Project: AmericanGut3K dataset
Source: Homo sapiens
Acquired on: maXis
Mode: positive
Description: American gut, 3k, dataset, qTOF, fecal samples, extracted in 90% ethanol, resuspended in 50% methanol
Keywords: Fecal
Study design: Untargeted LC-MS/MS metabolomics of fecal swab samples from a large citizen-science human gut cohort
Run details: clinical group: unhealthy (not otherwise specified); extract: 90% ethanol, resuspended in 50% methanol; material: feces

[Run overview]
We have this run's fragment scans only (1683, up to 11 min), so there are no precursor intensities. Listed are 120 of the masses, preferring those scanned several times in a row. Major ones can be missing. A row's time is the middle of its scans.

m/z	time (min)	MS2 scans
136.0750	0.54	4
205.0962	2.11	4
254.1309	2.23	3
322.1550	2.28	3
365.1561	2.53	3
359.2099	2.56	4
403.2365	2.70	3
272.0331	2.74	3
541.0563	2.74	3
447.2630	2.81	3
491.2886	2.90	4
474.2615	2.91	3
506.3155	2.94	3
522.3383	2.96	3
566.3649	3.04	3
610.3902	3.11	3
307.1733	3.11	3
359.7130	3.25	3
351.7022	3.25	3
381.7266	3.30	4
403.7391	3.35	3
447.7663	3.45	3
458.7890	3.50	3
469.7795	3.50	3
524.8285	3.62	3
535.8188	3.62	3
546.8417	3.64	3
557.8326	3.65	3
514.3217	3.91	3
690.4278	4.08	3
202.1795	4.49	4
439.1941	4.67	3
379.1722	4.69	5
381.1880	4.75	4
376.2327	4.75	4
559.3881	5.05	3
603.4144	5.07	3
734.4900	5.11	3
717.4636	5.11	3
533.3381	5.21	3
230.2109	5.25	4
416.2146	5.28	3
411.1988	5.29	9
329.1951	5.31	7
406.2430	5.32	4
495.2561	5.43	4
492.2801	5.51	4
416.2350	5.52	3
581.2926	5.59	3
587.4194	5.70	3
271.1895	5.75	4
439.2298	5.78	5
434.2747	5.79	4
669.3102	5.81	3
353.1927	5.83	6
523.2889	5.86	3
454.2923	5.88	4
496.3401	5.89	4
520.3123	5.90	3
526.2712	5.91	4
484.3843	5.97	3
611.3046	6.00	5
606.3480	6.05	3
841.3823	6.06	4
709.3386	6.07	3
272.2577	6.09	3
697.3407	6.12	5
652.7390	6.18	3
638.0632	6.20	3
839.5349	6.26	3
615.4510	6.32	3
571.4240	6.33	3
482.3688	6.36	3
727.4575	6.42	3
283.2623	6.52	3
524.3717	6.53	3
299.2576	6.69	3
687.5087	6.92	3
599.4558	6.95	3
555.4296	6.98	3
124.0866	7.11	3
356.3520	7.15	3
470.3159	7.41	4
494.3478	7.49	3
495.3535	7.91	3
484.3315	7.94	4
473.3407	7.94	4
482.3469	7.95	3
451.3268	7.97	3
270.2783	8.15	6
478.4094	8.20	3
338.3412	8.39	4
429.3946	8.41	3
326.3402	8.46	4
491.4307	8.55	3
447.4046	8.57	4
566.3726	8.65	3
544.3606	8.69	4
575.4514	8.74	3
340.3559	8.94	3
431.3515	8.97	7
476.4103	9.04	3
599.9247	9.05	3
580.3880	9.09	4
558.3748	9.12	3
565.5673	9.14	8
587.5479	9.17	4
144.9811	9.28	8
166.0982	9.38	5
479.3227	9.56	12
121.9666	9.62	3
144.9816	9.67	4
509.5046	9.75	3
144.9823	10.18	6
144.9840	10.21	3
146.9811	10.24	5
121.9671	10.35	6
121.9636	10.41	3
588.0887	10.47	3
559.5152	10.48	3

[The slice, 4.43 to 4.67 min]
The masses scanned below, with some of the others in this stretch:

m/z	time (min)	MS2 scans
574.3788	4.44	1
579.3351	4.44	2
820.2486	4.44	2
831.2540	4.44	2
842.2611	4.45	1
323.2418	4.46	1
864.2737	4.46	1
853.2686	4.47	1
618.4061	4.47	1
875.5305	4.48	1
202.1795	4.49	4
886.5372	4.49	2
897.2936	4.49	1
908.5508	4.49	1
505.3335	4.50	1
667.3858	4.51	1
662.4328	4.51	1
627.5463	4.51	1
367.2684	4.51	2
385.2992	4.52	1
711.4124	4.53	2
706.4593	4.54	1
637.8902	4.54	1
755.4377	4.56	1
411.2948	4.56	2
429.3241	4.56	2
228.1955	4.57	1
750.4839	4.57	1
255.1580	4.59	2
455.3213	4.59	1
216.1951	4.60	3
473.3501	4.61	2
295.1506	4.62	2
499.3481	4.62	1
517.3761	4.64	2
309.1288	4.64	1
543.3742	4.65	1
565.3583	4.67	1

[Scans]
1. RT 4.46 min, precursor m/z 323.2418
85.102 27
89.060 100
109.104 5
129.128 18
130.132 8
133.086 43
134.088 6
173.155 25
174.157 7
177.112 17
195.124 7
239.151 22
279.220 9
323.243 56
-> Likely formula C16H34O6 ([M+H]+, ion C16H35O6+). This scan alone may not settle the call.
Ranked candidates for C16H34O6 [M+H]+:
- 2-[2-[2-[2-(2-hexoxyethoxy)ethoxy]ethoxy]ethoxy]ethanol, CCCCCCOCCOCCOCCOCCOCCO (15%)
- not listed (85%)

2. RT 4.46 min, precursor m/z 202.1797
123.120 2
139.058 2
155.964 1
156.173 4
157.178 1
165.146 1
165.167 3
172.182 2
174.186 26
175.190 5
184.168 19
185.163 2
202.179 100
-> Neutral losses: CO to 174.186, CH2O2 to 156.173. Likely formula C11H23NO2 ([M+H]+, ion C11H24NO2+). This scan alone may not settle the call.

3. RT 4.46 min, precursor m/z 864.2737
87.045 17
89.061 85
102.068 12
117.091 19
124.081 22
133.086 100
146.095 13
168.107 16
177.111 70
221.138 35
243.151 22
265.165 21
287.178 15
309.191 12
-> Fragments with one fitting formula: 87.045 C4H7O2+.

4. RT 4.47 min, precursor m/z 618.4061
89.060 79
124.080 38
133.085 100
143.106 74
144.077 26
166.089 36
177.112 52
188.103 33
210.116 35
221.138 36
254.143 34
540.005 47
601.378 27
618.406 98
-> Neutral losses: NH3 to 601.378. Likely formula C28H56O13 ([M+NH4]+, ion C28H60NO13+). This scan alone may not settle the call.
Ranked candidates for C28H56O13 [M+NH4]+:
- CCCCCC(=O)OCCOCCOCCOCCOCCOCCOCCOCCOCCOCCOCCO (25%)
- CCC(C)(C)C(=O)OCCOCCOCCOCCOCCOCCOCCOCCOCCOCCOCCO (12%)
- not listed (63%)

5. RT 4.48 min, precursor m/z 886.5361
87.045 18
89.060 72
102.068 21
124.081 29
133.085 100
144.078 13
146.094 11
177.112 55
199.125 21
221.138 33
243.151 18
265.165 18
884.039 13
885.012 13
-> Fragments with one fitting formula: 89.060 C4H9O2+. Commonly read as 89.060 (polyethylene glycol unit), though other structures fit.

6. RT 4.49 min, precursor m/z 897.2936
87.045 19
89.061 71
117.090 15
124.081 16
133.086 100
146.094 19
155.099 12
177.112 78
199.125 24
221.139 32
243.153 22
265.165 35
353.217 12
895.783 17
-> No annotation.

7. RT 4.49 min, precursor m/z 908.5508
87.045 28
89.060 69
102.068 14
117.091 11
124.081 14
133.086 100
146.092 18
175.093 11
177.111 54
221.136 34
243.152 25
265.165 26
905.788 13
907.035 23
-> Fragments with one fitting formula: 146.092 C5H12N3O2+, 117.091 C6H13O2+, 89.060 C4H9O2+, 87.045 C4H7O2+. Commonly read as 89.060 (polyethylene glycol unit), though other structures fit.

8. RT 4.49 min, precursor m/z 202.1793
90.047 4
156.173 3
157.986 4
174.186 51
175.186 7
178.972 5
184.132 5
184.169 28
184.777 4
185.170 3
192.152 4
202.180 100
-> Neutral losses: H2O to 184.169. Likely formula C11H23NO2 ([M+H]+, ion C11H24NO2+). This scan alone may not settle the call.

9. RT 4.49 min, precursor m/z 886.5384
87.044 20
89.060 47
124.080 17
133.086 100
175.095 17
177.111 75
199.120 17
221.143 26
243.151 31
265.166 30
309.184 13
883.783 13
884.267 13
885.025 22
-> Fragments with one fitting formula: 89.060 C4H9O2+, 87.044 C4H7O2+. Commonly read as 89.060 (polyethylene glycol unit), though other structures fit.

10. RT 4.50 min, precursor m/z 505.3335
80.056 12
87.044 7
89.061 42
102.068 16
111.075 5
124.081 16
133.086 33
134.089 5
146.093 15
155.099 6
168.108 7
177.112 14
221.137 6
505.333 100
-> Ion formula probably C29H46NO6+. What was isolated is the M+1 isotope of that ion.

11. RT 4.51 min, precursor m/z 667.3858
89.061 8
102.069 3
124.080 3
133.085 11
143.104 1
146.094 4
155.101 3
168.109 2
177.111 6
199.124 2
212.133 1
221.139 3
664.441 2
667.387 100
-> Ion formula probably C30H60NaO14+. Another ion of the same compound would help confirm this.

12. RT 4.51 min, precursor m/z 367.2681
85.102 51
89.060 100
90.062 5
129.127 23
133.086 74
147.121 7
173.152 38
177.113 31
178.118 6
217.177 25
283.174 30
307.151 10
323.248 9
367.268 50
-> Likely formula C18H38O7 ([M+H]+, ion C18H39O7+). This scan alone may not settle the call.
Ranked candidates for C18H38O7 [M+H]+:
- CCCCCCOCCOCCOCCOCCOCCOCCO (15%)
- CCC(CC)COCCOCCOCCOCCOCCOCCO (7%)
- CCC(C)CCOCCOCCOCCOCCOCCOCCO (5%)
- OCCCCCCCCOCCOCCOCCOCCOCCO (3%)
- CC(C)(C)CCOCCOCCOCCOCCOCCOCCO (3%)
- not listed (67%)

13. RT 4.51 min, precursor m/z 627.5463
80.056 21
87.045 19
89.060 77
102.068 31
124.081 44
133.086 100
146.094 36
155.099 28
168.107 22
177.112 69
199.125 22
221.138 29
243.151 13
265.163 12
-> Fragments with one fitting formula: 89.060 C4H9O2+. Commonly read as 89.060 (polyethylene glycol unit), though other structures fit.

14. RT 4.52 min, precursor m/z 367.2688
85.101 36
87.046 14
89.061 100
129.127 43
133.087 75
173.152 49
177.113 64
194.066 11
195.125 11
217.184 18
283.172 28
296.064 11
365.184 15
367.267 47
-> Assigned ions: 129.127 C8H17O+, 89.061 C4H9O2+, 85.101 C6H13+. Likely formula C18H38O7 ([M+H]+, ion C18H39O7+). Class: Organooxygen compounds.
Ranked candidates for C18H38O7 [M+H]+:
- CCC(CC)COCCOCCOCCOCCOCCOCCO (6%)
- CCC(C)CCOCCOCCOCCOCCOCCOCCO (5%)
- OCCCCCCCCOCCOCCOCCOCCOCCO (5%)
- CCCCCCOCCOCCOCCOCCOCCOCCO (4%)
- not listed (80%)

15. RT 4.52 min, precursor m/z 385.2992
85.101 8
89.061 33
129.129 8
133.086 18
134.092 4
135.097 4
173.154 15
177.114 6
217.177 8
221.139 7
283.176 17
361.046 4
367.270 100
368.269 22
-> Fragments with one fitting formula: 173.154 C10H21O2+, 85.101 C6H13+.

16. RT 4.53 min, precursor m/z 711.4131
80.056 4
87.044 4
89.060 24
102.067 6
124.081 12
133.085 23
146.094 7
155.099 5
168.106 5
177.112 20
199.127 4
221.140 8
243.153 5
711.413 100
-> Ion formula probably C32H64NaO15+. Another ion of the same compound would help confirm this.

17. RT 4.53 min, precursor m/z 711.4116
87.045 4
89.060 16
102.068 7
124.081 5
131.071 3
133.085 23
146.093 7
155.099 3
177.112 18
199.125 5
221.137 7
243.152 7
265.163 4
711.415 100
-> Ion formula probably C32H64NaO15+. Another ion of the same compound would help confirm this.

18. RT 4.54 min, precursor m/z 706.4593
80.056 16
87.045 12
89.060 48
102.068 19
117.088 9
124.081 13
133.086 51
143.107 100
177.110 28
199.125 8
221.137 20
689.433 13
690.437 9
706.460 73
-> Neutral losses: NH3 to 689.433. Ion formula probably C32H68NO15+. This scan alone may not settle the call.

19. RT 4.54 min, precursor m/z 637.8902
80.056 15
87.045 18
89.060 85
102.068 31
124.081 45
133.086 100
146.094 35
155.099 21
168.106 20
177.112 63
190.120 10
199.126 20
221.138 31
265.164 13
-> Fragments with one fitting formula: 89.060 C4H9O2+. Commonly read as 89.060 (polyethylene glycol unit), though other structures fit.

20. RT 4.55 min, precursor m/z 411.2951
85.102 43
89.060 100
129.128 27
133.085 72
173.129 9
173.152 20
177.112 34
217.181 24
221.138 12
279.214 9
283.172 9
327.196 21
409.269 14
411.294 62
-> Assigned ions: 221.138 C10H21O5+, 217.181 C12H25O3+, 173.152 C10H21O2+, 89.060 C4H9O2+. Likely formula C20H42O8 ([M+H]+, ion C20H43O8+). Class: Organooxygen compounds.
Ranked candidates for C20H42O8 [M+H]+:
- CC(C)(C)CCOCCOCCOCCOCCOCCOCCOCCO (6%)
- OCCCCCCCCOCCOCCOCCOCCOCCOCCO (5%)
- CCC(C)CCOCCOCCOCCOCCOCCOCCOCCO (4%)
- CCCCCCOCCOCCOCCOCCOCCOCCOCCO (3%)
- not listed (82%)

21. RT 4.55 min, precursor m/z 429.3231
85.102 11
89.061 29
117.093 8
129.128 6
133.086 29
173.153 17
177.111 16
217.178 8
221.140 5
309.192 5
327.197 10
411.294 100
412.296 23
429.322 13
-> Fragments with one fitting formula: 129.128 C8H17O+, 85.102 C6H13+.

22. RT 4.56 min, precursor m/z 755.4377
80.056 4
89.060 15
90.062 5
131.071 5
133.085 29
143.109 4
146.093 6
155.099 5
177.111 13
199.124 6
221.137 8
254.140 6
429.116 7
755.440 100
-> Fragments with one fitting formula: 131.071 C6H11O3+, 89.060 C4H9O2+. Commonly read as 89.060 (polyethylene glycol unit), though other structures fit.

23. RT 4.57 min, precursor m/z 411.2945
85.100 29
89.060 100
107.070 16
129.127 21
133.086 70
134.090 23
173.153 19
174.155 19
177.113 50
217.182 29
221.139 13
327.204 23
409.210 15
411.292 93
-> Fragment formulas: 89.060 C4H9O2+, 85.100 C6H13+. Likely formula C20H42O8 ([M+H]+, ion C20H43O8+). Class: Organooxygen compounds.
Ranked candidates for C20H42O8 [M+H]+:
- CC(C)(C)CCOCCOCCOCCOCCOCCOCCOCCO (10%)
- OCCCCCCCCOCCOCCOCCOCCOCCOCCO (8%)
- CCC(C)CCOCCOCCOCCOCCOCCOCCOCCO (6%)
- CCCCCCOCCOCCOCCOCCOCCOCCOCCO (5%)
- not listed (71%)

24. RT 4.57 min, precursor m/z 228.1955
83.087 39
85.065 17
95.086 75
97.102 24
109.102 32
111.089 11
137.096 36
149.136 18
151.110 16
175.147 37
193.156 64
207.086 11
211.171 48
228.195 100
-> Assigned product ions: 175.147 C13H19+, 109.102 C8H13+, 97.102 C7H13+, 95.086 C7H11+, 85.065 C5H9O+. [M+H]+ of C13H25NO2, probably 1-(heptan-2-ylamino)cyclopentane-1-carboxylic acid, CCCCCC(C)NC1(C(=O)O)CCCC1.

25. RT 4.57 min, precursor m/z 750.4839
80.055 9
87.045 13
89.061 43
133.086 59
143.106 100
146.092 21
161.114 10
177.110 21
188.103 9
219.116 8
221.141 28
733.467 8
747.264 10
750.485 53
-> Ion formula probably C34H72NO16+. This scan alone may not settle the call.

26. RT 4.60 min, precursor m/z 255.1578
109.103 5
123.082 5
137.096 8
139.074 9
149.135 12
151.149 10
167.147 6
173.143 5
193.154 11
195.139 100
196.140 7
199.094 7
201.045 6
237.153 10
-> Composition C12H24NaO4+; not identified further. This scan alone may not settle the call.

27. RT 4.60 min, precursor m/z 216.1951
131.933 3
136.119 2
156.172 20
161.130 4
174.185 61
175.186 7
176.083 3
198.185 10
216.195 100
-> Neutral losses: H2O to 198.185. Likely formula C12H25NO2 ([M+H]+, ion C12H26NO2+). This scan alone may not settle the call.
Ranked candidates for C12H25NO2 [M+H]+:
- CC(=O)NCCCCCCCCCCO (in silico) (12%)
- CCCCCCCCN(CCO)C(C)=O (in silico) (3%)
- not listed (85%)

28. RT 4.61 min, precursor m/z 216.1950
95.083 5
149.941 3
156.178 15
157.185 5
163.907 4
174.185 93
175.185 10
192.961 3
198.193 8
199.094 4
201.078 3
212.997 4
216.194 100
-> Neutral losses: C2H2O to 174.185. Likely formula C12H25NO2 ([M+H]+, ion C12H26NO2+). This scan alone may not settle the call.

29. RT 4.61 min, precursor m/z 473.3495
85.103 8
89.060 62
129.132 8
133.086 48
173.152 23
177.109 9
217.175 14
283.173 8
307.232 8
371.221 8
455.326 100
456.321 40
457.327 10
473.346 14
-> Neutral losses: NH3 to 456.321. Fragments with one fitting formula: 89.060 C4H9O2+. Commonly read as 89.060 (polyethylene glycol unit), though other structures fit.

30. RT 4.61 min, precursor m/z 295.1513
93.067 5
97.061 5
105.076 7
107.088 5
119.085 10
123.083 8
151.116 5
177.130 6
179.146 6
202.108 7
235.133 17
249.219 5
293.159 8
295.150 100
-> Assigned ions: 235.133 C14H19O3+, 119.085 C9H11+. Likely formula C14H24O5 ([M+Na]+, ion C14H24NaO5+).

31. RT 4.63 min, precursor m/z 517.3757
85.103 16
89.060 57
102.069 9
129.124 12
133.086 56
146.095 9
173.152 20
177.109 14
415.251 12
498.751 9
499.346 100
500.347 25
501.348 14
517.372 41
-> Fragments with one fitting formula: 146.095 C10H12N+, 89.060 C4H9O2+. Commonly read as 89.060 (polyethylene glycol unit), though other structures fit.

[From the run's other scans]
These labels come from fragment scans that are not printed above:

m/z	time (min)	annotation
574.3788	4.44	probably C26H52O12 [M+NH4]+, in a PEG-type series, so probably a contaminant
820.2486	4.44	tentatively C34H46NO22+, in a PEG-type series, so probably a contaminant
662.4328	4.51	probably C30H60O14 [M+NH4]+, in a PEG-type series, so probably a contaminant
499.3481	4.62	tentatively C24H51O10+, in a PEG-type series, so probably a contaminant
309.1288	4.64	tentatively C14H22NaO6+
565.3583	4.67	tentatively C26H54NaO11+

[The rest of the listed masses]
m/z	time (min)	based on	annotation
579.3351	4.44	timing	probably [M+Na]+ of the molecule that gives 574.3788 (C26H52O12), in a PEG-type series, so probably a contaminant
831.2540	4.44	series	likely an ethoxylated polymer, in a series with steps of C2H4O
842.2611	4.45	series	likely an ethoxylated polymer, in a series with steps of C2H4O
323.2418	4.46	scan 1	probably C16H34O6 [M+H]+, in a PEG-type series, so probably a contaminant
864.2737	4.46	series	likely an ethoxylated polymer, in a series with steps of C2H4O
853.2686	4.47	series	likely an ethoxylated polymer, in a series with steps of C2H4O
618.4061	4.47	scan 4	probably C28H56O13 [M+NH4]+, in a PEG-type series, so probably a contaminant
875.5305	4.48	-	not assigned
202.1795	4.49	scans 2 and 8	probably C11H23NO2 [M+H]+
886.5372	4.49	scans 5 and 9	not assigned
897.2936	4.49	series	likely an ethoxylated polymer, in a series with steps of C2H4O
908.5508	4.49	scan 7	not assigned
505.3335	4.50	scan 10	perhaps an isotope peak of C29H46NO6+
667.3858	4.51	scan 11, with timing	probably [M+Na]+ of the molecule that gives 662.4328 (C30H60O14), in a PEG-type series, so probably a contaminant
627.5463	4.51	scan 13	not assigned
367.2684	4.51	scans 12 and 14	probably C18H38O7 [M+H]+, in a PEG-type series, so probably a contaminant
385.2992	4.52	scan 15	not assigned
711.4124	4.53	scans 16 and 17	tentatively C32H64NaO15+
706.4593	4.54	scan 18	tentatively C32H68NO15+, in a PEG-type series, so probably a contaminant
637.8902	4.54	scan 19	not assigned
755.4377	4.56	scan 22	not assigned
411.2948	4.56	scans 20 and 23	probably C20H42O8 [M+H]+, in a PEG-type series, so probably a contaminant
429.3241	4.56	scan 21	not assigned
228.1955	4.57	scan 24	likely 1-(heptan-2-ylamino)cyclopentane-1-carboxylic acid, C13H25NO2 [M+H]+
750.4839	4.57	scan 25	tentatively C34H72NO16+, in a PEG-type series, so probably a contaminant
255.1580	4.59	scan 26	probably C12H24NaO4+
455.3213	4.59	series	likely an ethoxylated polymer, in a series with steps of C2H4O
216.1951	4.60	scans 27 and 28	probably C12H25NO2 [M+H]+
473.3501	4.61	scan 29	not assigned
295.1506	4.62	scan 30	probably C14H24O5 [M+Na]+
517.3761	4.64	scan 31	not assigned
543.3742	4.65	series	likely an ethoxylated polymer, in a series with steps of C2H4O

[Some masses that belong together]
- At 4.44 min, 2 masses probably come from one molecule, C26H52O12, in a PEG-type series, so probably a contaminant: 574.3788 [M+NH4]+ and 579.3351 [M+Na]+.
- At 4.51 min, 2 masses probably come from one molecule, C30H60O14, in a PEG-type series, so probably a contaminant: 662.4328 [M+NH4]+ and 667.3858 [M+Na]+.